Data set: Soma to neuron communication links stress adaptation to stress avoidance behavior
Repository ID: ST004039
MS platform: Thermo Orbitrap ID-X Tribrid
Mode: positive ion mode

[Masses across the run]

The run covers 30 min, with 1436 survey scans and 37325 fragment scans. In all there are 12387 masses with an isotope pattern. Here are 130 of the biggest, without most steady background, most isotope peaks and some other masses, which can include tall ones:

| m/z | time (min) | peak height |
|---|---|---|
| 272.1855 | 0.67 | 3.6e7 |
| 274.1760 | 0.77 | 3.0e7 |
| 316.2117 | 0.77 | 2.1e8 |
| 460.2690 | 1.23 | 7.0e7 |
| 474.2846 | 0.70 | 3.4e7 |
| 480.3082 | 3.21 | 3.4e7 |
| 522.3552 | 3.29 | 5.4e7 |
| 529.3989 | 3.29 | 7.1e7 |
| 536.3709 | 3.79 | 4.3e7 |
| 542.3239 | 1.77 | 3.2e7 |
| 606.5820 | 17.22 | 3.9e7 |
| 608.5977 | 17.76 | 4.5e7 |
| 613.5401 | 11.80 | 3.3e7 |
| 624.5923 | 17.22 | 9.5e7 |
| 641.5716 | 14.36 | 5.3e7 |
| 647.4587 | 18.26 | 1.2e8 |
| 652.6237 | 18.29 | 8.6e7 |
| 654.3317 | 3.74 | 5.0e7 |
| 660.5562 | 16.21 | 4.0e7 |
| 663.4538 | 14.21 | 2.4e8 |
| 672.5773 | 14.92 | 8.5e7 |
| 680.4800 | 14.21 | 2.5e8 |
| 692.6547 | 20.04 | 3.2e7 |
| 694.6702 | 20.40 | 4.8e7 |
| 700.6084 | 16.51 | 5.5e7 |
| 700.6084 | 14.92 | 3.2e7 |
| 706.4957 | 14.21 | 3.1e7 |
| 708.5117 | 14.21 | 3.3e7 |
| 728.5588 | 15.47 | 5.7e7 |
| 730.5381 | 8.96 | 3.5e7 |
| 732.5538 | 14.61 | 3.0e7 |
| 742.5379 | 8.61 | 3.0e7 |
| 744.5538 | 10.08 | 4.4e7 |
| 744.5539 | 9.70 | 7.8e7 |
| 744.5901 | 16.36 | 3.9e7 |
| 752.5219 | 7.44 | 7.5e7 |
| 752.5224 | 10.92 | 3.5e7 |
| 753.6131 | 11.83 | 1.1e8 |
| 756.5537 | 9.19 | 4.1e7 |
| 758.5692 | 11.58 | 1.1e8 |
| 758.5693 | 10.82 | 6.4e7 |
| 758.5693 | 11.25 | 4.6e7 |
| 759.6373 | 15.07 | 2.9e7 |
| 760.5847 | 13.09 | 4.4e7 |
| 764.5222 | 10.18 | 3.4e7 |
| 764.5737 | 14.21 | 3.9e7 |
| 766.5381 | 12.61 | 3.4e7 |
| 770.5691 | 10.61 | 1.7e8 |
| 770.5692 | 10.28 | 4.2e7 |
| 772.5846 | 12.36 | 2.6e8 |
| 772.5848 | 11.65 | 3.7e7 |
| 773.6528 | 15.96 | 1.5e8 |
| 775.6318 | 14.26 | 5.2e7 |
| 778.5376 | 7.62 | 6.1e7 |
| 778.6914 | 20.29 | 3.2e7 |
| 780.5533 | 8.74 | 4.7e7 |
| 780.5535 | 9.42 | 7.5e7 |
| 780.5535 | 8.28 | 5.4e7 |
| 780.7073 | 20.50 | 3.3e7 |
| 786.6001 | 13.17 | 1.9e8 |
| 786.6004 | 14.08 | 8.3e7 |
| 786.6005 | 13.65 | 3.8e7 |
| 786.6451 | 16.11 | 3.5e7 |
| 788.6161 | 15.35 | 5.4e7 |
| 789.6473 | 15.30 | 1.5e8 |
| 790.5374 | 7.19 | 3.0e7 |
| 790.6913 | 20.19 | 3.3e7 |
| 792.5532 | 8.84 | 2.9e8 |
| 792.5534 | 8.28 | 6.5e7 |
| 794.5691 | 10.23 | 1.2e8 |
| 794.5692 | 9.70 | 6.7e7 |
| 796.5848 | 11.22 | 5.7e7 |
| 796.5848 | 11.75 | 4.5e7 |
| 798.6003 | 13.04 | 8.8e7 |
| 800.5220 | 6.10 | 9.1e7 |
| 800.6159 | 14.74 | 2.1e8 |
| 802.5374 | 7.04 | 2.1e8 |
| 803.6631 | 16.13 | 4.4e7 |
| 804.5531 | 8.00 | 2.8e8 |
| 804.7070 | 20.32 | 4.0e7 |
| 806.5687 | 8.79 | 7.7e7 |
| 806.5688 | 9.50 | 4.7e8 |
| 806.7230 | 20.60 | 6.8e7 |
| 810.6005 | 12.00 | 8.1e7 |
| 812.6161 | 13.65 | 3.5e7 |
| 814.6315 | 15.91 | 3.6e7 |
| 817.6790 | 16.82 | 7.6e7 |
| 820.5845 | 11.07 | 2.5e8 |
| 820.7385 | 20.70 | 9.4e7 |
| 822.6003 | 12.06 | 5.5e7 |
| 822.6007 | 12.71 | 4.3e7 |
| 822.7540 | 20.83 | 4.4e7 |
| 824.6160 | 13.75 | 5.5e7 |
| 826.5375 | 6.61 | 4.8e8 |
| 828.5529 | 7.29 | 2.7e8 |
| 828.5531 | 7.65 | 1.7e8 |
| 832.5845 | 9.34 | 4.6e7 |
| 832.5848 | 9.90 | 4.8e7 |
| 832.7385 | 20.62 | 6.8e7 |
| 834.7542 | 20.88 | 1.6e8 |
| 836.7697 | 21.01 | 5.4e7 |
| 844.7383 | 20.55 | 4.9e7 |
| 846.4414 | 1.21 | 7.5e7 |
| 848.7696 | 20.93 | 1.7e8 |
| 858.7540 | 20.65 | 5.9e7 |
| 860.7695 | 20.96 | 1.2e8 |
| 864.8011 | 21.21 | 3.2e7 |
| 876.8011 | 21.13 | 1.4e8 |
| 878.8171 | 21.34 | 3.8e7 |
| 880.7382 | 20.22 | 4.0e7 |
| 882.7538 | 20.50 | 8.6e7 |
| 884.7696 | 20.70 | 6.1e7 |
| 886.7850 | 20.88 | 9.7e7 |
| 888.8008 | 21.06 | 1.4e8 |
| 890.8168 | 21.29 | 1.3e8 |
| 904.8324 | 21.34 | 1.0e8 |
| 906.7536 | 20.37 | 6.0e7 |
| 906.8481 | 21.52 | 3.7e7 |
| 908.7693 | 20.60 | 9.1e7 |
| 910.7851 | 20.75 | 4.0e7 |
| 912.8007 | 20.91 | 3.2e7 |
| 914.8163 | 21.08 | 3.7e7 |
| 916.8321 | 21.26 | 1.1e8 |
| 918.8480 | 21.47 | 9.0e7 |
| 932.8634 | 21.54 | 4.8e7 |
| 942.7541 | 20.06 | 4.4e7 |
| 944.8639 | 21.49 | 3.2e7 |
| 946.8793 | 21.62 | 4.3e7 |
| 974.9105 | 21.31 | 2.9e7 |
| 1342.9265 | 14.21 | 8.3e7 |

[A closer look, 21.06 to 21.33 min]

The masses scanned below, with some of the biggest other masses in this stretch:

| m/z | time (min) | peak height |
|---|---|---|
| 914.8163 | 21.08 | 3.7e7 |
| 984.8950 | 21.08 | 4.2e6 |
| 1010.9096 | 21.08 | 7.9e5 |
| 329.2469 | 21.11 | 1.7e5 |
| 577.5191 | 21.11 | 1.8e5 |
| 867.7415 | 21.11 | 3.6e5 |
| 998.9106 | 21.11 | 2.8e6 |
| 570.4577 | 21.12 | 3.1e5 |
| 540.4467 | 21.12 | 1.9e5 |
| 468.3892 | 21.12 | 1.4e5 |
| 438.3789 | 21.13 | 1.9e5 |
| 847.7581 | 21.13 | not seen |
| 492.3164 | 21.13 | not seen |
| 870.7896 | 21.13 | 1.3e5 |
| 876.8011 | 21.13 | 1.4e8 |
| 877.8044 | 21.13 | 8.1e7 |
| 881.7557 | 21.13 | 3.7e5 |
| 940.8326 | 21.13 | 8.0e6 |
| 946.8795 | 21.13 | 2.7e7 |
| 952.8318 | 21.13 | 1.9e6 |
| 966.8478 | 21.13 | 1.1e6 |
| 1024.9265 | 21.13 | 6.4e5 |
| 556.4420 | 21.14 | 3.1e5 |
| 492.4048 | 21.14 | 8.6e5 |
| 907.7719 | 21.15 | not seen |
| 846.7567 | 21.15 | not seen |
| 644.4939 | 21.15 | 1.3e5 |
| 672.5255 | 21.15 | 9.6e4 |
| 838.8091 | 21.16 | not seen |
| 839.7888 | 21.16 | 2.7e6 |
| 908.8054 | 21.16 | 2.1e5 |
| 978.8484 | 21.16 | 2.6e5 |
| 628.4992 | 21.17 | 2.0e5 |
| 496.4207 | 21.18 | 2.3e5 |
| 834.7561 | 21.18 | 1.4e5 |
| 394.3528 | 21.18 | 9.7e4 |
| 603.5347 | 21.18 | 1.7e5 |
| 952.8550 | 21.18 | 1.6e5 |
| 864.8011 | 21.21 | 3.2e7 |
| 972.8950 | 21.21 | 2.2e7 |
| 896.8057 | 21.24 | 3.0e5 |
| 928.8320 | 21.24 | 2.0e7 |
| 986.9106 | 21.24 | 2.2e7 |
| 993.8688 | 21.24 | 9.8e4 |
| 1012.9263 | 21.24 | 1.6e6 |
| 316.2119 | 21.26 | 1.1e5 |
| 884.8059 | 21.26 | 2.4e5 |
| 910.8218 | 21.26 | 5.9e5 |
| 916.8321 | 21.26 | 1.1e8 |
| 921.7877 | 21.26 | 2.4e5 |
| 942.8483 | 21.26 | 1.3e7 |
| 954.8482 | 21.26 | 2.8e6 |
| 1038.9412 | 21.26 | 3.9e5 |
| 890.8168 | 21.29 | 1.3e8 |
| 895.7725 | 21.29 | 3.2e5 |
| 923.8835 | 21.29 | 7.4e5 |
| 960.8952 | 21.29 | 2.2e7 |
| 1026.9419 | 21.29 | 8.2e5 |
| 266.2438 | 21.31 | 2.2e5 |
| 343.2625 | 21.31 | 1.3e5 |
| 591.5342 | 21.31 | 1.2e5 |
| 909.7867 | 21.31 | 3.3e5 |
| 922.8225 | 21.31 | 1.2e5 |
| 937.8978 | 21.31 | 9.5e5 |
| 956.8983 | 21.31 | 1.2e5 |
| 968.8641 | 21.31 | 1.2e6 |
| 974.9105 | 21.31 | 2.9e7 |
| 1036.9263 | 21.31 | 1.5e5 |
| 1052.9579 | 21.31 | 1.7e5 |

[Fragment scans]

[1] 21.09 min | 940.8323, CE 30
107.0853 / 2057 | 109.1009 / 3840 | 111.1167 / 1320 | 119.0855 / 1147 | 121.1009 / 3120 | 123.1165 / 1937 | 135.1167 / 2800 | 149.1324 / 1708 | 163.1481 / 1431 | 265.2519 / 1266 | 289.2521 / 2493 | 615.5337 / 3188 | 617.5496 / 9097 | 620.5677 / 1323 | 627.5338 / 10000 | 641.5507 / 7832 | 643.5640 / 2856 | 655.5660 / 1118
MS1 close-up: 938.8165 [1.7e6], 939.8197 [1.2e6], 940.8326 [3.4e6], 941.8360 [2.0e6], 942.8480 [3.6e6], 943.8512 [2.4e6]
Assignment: Fragment formulas: 641.5507 C42H73O4+, 627.5338 C41H71O4+, 617.5496 C40H73O4+, 109.1009 C8H13+. [M+NH4]+ of TG 57:5, C60H106O6 (rule-based lipid annotation). Only the total of carbons and double bonds is known.

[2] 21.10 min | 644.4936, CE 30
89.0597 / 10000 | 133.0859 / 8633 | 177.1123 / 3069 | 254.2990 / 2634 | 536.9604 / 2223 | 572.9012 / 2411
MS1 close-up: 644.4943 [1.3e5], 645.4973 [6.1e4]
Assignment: Assigned ions: 177.1123 C8H17O4+, 133.0859 C6H13O3+, 89.0597 C4H9O2+. C32H70NO11+; most likely C32H66O11 as [M+NH4]+. No structure assigned. Estimated probability 0.95. Class: Organooxygen compounds.
Structure candidates for C32H66O11 [M+NH4]+, most likely first:
  0.45 CCCCCCCCCCCCOCCOCCOCCOCCOCCOCCOCCOCCOCCOCCO
  0.03 CCCCCCCCCCCCC(O)COCCOCCOCCOCCOCCOCCOCCOCCOCCO
  0.52 other

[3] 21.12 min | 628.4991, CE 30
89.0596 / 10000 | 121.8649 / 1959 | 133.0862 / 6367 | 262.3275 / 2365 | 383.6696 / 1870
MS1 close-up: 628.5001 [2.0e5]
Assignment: Fragment formulas: 133.0862 C6H13O3+, 89.0596 C4H9O2+. C32H70NO10+; most likely C32H66O10 as [M+NH4]+. No structure assigned. Estimated probability 0.72.
Structure candidates for C32H66O10 [M+NH4]+, most likely first:
  0.26 CCCCCCCCCCCCCCOCCOCCOCCOCCOCCOCCOCCOCCOCCO
  0.06 CCCCCCCCOCCOCCOCCOCCOCCOCCOCCOCCOCCOCCCCCC
  0.06 CCCCCCCOCCOCCOCCOCCOCCOCCOCCOCCOCCOCCCCCCC
  0.62 other

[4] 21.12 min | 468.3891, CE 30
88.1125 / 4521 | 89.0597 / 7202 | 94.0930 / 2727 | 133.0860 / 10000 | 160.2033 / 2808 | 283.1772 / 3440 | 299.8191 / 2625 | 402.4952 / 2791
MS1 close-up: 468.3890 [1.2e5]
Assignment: Tentative composition C24H54NO7+. A better scan would help confirm this. Estimated probability 0.85.

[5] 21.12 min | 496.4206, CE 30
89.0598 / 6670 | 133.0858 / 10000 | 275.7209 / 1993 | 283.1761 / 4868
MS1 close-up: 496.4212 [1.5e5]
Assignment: C26H58NO7+; most likely C26H54O7 as [M+NH4]+. No structure assigned. Estimated probability 0.72.
Structure candidates for C26H54O7 [M+NH4]+, most likely first:
  0.26 3,6,9,12,15,18-Hexaoxadotriacontan-1-ol, CCCCCCCCCCCCCCOCCOCCOCCOCCOCCOCCO
  0.74 other

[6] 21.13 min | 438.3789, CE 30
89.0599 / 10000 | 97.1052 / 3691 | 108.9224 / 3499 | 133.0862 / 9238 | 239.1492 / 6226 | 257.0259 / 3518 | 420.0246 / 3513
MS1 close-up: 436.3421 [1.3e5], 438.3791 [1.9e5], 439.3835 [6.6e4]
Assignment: C23H52NO6+; most likely C23H48O6 as [M+NH4]+. No structure assigned. Estimated probability 0.88. Class: Organooxygen compounds.
Structure candidates for C23H48O6 [M+NH4]+, most likely first:
  0.15 2-[2-[2-[2-(2-tridecoxyethoxy)ethoxy]ethoxy]ethoxy]ethanol, CCCCCCCCCCCCCOCCOCCOCCOCCOCCO
  0.05 CCCCCCCCCCCC(C)OCCOCCOCCOCCOCCO (in silico)
  0.80 other

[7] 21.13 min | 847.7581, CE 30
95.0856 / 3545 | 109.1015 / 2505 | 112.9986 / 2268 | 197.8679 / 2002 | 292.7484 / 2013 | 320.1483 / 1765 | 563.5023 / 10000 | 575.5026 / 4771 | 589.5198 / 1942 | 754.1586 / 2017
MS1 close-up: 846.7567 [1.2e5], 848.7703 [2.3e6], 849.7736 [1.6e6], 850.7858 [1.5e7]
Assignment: Tentative composition C53H100NO6+. The selected precursor is its M+1 isotope peak. Estimated probability 0.67.

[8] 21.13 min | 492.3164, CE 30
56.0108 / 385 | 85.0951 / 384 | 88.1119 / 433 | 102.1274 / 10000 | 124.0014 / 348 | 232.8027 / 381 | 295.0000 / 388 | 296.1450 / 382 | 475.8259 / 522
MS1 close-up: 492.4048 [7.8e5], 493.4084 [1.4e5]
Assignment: Formula candidates: C24H46NO9+, score 0.25. Small ions: 102.1274 C6H16N+.

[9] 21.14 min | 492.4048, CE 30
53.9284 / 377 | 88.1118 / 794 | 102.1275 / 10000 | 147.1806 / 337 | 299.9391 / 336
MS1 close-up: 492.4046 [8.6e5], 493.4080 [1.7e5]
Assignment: Tentative composition C30H54NO4+. A better scan would help confirm this. Estimated probability 0.81.

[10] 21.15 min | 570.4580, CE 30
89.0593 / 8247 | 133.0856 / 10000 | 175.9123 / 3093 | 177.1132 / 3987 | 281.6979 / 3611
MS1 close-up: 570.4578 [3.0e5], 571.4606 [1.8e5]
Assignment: C29H64NO9+; most likely C29H60O9 as [M+NH4]+. No structure assigned. Estimated probability 0.86. Class: Organooxygen compounds. A better scan would help confirm this.
Structure candidates for C29H60O9 [M+NH4]+, most likely first:
  0.29 CCCCCCCCCCCCCOCCOCCOCCOCCOCCOCCOCCOCCO
  0.04 CC(C)CCCCCCCCCCOCCOCCOCCOCCOCCOCCOCCOCCO
  0.03 CCCCCCCCCCCCOCC(C)OCCOCCOCCOCCOCCOCCOCCO
  0.64 other

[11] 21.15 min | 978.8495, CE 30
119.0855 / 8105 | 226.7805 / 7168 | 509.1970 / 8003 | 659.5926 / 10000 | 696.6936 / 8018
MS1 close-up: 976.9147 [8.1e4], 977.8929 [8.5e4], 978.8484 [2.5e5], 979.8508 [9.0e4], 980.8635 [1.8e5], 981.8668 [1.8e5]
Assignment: Tentative composition C63H112NO6+. A better scan would help confirm this.

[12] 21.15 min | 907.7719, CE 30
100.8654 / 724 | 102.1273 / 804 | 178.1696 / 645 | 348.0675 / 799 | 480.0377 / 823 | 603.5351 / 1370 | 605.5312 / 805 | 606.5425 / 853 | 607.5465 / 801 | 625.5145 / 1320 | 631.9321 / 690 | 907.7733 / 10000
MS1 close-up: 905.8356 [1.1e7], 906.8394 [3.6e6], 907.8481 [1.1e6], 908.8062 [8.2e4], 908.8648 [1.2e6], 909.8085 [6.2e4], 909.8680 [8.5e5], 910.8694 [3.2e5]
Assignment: Fragment formulas: 625.5145 C39H70NaO4+, 603.5351 C39H71O4+. Tentative composition C57H104NaO6+.

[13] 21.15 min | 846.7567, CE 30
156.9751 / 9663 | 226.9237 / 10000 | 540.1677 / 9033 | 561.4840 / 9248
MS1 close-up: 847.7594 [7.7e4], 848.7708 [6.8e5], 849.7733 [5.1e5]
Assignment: Tentative composition C53H100NO6+. A better scan would help confirm this. Much of the strong signal is not assigned to this ion.

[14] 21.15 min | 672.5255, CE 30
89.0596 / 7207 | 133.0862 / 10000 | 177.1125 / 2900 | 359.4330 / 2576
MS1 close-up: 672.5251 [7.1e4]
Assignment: Fragment formulas: 177.1125 C8H17O4+, 133.0862 C6H13O3+, 89.0596 C4H9O2+. C34H74NO11+; most likely C34H70O11 as [M+NH4]+. No structure assigned. Estimated probability 0.72. Class: Organooxygen compounds.
Structure candidates for C34H70O11 [M+NH4]+, most likely first:
  0.26 CCCCCCCCCCCCCCOCCOCCOCCOCCOCCOCCOCCOCCOCCOCCO
  0.04 CCCCCCCOCCOCCOCCOCCOCCOCCOCCOCCOCCOCCOCCCCCCC
  0.04 CCCCCCCCOCCOCCOCCOCCOCCOCCOCCOCCOCCOCCOCCCCCC
  0.66 other

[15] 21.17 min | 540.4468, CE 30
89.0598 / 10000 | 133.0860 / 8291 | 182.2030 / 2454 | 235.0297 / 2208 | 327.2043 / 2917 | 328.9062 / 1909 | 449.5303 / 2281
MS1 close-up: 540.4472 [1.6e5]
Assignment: Tentatively CCCCCCCCCCCCCCOCCOCCOCCOCCOCCOCCOCCO or a related isomer (C28H58O8, [M+NH4]+). Estimated probability 0.57. Class: Organooxygen compounds.

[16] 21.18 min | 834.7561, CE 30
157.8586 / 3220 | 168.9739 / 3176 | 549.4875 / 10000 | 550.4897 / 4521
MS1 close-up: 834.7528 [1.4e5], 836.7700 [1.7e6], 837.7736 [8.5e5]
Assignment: Tentative composition C52H100NO6+. A better scan would help confirm this. Much of the strong signal is not assigned to this ion.

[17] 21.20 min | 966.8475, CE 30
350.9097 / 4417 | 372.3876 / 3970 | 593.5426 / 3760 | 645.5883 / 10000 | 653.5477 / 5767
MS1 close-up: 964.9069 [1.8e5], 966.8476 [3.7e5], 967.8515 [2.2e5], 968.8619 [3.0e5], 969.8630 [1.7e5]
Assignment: Tentative composition C62H112NO6+. Estimated probability 0.87. Class: Glycerolipids.

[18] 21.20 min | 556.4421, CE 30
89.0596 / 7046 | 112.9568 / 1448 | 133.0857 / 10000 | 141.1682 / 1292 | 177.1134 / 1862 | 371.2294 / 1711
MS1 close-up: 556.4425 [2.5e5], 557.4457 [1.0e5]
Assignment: [M+NH4]+ of C28H58O9; probably Octaethylene glycol monododecyl ether, CCCCCCCCCCCCOCCOCCOCCOCCOCCOCCOCCOCCO or a near isomer. Estimated probability 0.74. Class: Organooxygen compounds.

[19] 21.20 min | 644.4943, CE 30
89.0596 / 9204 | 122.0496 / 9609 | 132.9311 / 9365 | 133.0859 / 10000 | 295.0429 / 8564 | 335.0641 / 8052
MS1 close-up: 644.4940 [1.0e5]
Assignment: C32H70NO11+; most likely C32H66O11 as [M+NH4]+. No structure assigned.

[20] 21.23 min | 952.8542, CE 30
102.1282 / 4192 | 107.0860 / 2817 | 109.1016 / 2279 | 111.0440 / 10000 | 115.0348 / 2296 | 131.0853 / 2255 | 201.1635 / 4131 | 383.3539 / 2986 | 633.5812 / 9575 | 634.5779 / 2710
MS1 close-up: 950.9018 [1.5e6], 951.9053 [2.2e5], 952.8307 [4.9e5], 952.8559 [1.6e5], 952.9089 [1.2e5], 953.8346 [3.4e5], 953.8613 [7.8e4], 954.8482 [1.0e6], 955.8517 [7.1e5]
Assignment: Small ions: 131.0853 C10H11+, 111.0440 C6H7O2+. The spectrum may be mixed.

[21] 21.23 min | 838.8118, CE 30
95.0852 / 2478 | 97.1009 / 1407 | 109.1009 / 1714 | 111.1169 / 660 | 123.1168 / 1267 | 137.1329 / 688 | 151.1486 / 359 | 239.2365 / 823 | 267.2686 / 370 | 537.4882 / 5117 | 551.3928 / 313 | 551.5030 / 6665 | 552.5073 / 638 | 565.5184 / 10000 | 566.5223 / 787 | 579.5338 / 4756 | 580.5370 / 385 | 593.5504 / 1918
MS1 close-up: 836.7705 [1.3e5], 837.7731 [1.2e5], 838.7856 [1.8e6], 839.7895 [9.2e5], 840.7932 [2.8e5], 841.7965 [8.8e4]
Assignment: Small ions: 123.1168 C9H15+, 111.1169 C8H15+, 109.1009 C8H13+, 97.1009 C7H13+, 95.0852 C7H11+.

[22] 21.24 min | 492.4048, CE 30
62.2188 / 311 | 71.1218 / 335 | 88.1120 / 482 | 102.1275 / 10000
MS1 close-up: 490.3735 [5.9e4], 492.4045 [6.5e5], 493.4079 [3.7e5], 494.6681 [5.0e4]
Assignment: Fragment formulas: 102.1275 C6H16N+, 88.1120 C5H14N+. Tentative composition C30H54NO4+. Estimated probability 0.78.

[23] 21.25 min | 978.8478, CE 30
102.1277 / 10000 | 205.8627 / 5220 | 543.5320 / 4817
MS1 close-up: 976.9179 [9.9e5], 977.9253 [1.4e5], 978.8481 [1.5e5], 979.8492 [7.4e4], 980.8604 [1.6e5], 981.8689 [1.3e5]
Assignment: Tentative composition C63H112NO6+. Estimated probability 0.72.

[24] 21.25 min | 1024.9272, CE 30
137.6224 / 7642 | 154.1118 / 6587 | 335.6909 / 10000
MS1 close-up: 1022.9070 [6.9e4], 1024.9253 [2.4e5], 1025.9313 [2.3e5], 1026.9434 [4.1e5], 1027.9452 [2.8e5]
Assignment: Tentative composition C66H122NO6+. A better scan would help confirm this. Much of the strong signal is not assigned to this ion.

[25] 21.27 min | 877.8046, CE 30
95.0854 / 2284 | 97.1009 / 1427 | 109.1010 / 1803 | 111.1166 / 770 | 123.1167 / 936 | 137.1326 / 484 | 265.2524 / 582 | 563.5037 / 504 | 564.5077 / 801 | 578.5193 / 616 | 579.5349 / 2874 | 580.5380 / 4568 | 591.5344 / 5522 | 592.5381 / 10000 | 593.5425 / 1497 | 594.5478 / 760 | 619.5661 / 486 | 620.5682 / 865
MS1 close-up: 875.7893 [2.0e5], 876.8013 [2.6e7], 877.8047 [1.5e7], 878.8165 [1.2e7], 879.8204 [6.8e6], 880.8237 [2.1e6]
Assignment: The ion is C55H106NO6+. The selected precursor is its M+1 isotope peak.

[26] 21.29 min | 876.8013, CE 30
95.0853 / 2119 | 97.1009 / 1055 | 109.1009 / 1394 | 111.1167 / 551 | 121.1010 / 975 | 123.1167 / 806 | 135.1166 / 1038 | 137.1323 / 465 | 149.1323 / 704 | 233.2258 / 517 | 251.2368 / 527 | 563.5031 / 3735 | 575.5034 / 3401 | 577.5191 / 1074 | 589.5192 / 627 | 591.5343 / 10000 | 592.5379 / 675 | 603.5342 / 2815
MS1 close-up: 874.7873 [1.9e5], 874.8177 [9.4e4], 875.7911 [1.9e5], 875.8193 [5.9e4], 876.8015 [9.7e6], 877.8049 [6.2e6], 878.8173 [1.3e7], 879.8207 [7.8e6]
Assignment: triacylglycerol; TG 52:2; C55H102O6; [M+NH4]+. Only the total of carbons and double bonds is known.

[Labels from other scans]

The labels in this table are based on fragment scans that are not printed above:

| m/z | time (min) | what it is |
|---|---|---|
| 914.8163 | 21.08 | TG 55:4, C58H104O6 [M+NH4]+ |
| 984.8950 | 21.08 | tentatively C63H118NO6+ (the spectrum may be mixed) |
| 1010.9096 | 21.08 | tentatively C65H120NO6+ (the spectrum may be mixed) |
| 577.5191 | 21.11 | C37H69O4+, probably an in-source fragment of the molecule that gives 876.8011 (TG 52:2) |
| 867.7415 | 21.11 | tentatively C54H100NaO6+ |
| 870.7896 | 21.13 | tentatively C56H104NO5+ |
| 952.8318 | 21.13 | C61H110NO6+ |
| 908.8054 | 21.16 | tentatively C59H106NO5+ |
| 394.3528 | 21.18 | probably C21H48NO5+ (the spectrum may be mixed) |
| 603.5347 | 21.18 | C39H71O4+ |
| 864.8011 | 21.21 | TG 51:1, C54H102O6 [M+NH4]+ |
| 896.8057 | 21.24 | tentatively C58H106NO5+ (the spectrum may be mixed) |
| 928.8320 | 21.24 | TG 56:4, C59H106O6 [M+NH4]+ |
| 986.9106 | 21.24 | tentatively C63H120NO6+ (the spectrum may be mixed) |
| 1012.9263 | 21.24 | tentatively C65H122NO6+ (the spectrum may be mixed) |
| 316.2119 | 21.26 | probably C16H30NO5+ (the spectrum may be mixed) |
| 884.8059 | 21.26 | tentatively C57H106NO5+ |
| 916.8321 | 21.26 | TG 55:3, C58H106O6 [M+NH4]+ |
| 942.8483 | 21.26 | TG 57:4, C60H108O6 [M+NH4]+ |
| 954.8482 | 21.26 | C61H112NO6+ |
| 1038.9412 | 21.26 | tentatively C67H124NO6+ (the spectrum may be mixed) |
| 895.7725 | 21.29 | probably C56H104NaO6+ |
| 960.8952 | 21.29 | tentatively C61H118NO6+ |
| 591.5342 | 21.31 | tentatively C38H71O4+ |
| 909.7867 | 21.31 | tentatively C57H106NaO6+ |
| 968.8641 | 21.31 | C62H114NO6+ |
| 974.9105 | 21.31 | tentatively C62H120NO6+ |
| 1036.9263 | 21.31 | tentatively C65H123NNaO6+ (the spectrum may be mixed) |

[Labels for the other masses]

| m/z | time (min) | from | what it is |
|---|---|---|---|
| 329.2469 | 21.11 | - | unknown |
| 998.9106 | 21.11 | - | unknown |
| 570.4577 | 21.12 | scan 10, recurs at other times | probably C29H60O9 [M+NH4]+ (perhaps background, or a peak's tail) |
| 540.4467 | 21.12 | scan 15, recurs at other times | tentatively CCCCCCCCCCCCCCOCCOCCOCCOCCOCCOCCOCCO or an isomer, C28H58O8 [M+NH4]+, usually a lab contaminant (perhaps background, or a peak's tail) |
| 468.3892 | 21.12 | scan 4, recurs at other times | tentatively C24H54NO7+ (perhaps background, or a peak's tail) |
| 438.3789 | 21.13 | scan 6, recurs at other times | probably C23H48O6 [M+NH4]+ (perhaps background, or a peak's tail) |
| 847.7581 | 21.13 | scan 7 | perhaps an isotope peak of C53H100NO6+ (not in the survey scan, so doubtful) |
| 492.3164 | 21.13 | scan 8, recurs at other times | unknown (perhaps background, or a peak's tail) |
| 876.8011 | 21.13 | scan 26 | TG 52:2, C55H102O6 [M+NH4]+ |
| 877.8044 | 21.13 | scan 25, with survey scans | probably an isotope peak of 876.8011 |
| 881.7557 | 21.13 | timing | probably [M+Na]+ of the molecule that gives 876.8011 (TG 52:2) |
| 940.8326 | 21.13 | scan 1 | TG 57:5, C60H106O6 [M+NH4]+ |
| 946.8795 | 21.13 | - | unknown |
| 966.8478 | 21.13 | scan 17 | tentatively C62H112NO6+ |
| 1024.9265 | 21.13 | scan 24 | tentatively C66H122NO6+ (the spectrum may be mixed) |
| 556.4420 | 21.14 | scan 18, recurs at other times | likely Octaethylene glycol monododecyl ether or an isomer, C28H58O9 [M+NH4]+, usually a lab contaminant (perhaps background, or a peak's tail) |
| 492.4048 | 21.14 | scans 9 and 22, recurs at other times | tentatively C30H54NO4+ (perhaps background, or a peak's tail) |
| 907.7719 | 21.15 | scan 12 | tentatively C57H104NaO6+ (not in the survey scan, so doubtful) |
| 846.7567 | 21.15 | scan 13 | tentatively C53H100NO6+ (the spectrum may be mixed) (not in the survey scan, so doubtful) |
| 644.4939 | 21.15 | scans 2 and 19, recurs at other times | probably C32H66O11 [M+NH4]+ (perhaps background, or a peak's tail) |
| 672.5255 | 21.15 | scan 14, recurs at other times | probably C34H70O11 [M+NH4]+ (perhaps background, or a peak's tail) |
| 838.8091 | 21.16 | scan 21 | unknown |
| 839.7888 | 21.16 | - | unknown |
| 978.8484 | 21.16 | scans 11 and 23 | tentatively C63H112NO6+ |
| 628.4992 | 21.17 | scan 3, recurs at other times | probably C32H66O10 [M+NH4]+ (perhaps background, or a peak's tail) |
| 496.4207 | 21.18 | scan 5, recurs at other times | probably C26H54O7 [M+NH4]+ (perhaps background, or a peak's tail) |
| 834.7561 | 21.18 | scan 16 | tentatively C52H100NO6+ (the spectrum may be mixed) |
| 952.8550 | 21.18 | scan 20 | unknown |
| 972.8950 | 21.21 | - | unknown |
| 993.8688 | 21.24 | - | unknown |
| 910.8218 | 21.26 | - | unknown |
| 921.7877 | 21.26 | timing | probably [M+Na]+ of the molecule that gives 916.8321 (TG 55:3) |
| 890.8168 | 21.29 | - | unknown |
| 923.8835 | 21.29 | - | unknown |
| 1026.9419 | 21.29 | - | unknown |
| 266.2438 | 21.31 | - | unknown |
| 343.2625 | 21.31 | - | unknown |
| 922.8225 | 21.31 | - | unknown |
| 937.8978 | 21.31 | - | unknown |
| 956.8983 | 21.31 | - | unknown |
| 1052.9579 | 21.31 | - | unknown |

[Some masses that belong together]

- At 21.13 min, 3 masses probably come from one molecule, TG 52:2 (C55H102O6): 876.8011 [M+NH4]+, 881.7557 [M+Na]+ and 577.5191 fragment.
- At 21.26 min, 2 masses probably come from one molecule, TG 55:3 (C58H106O6): 916.8321 [M+NH4]+ and 921.7877 [M+Na]+.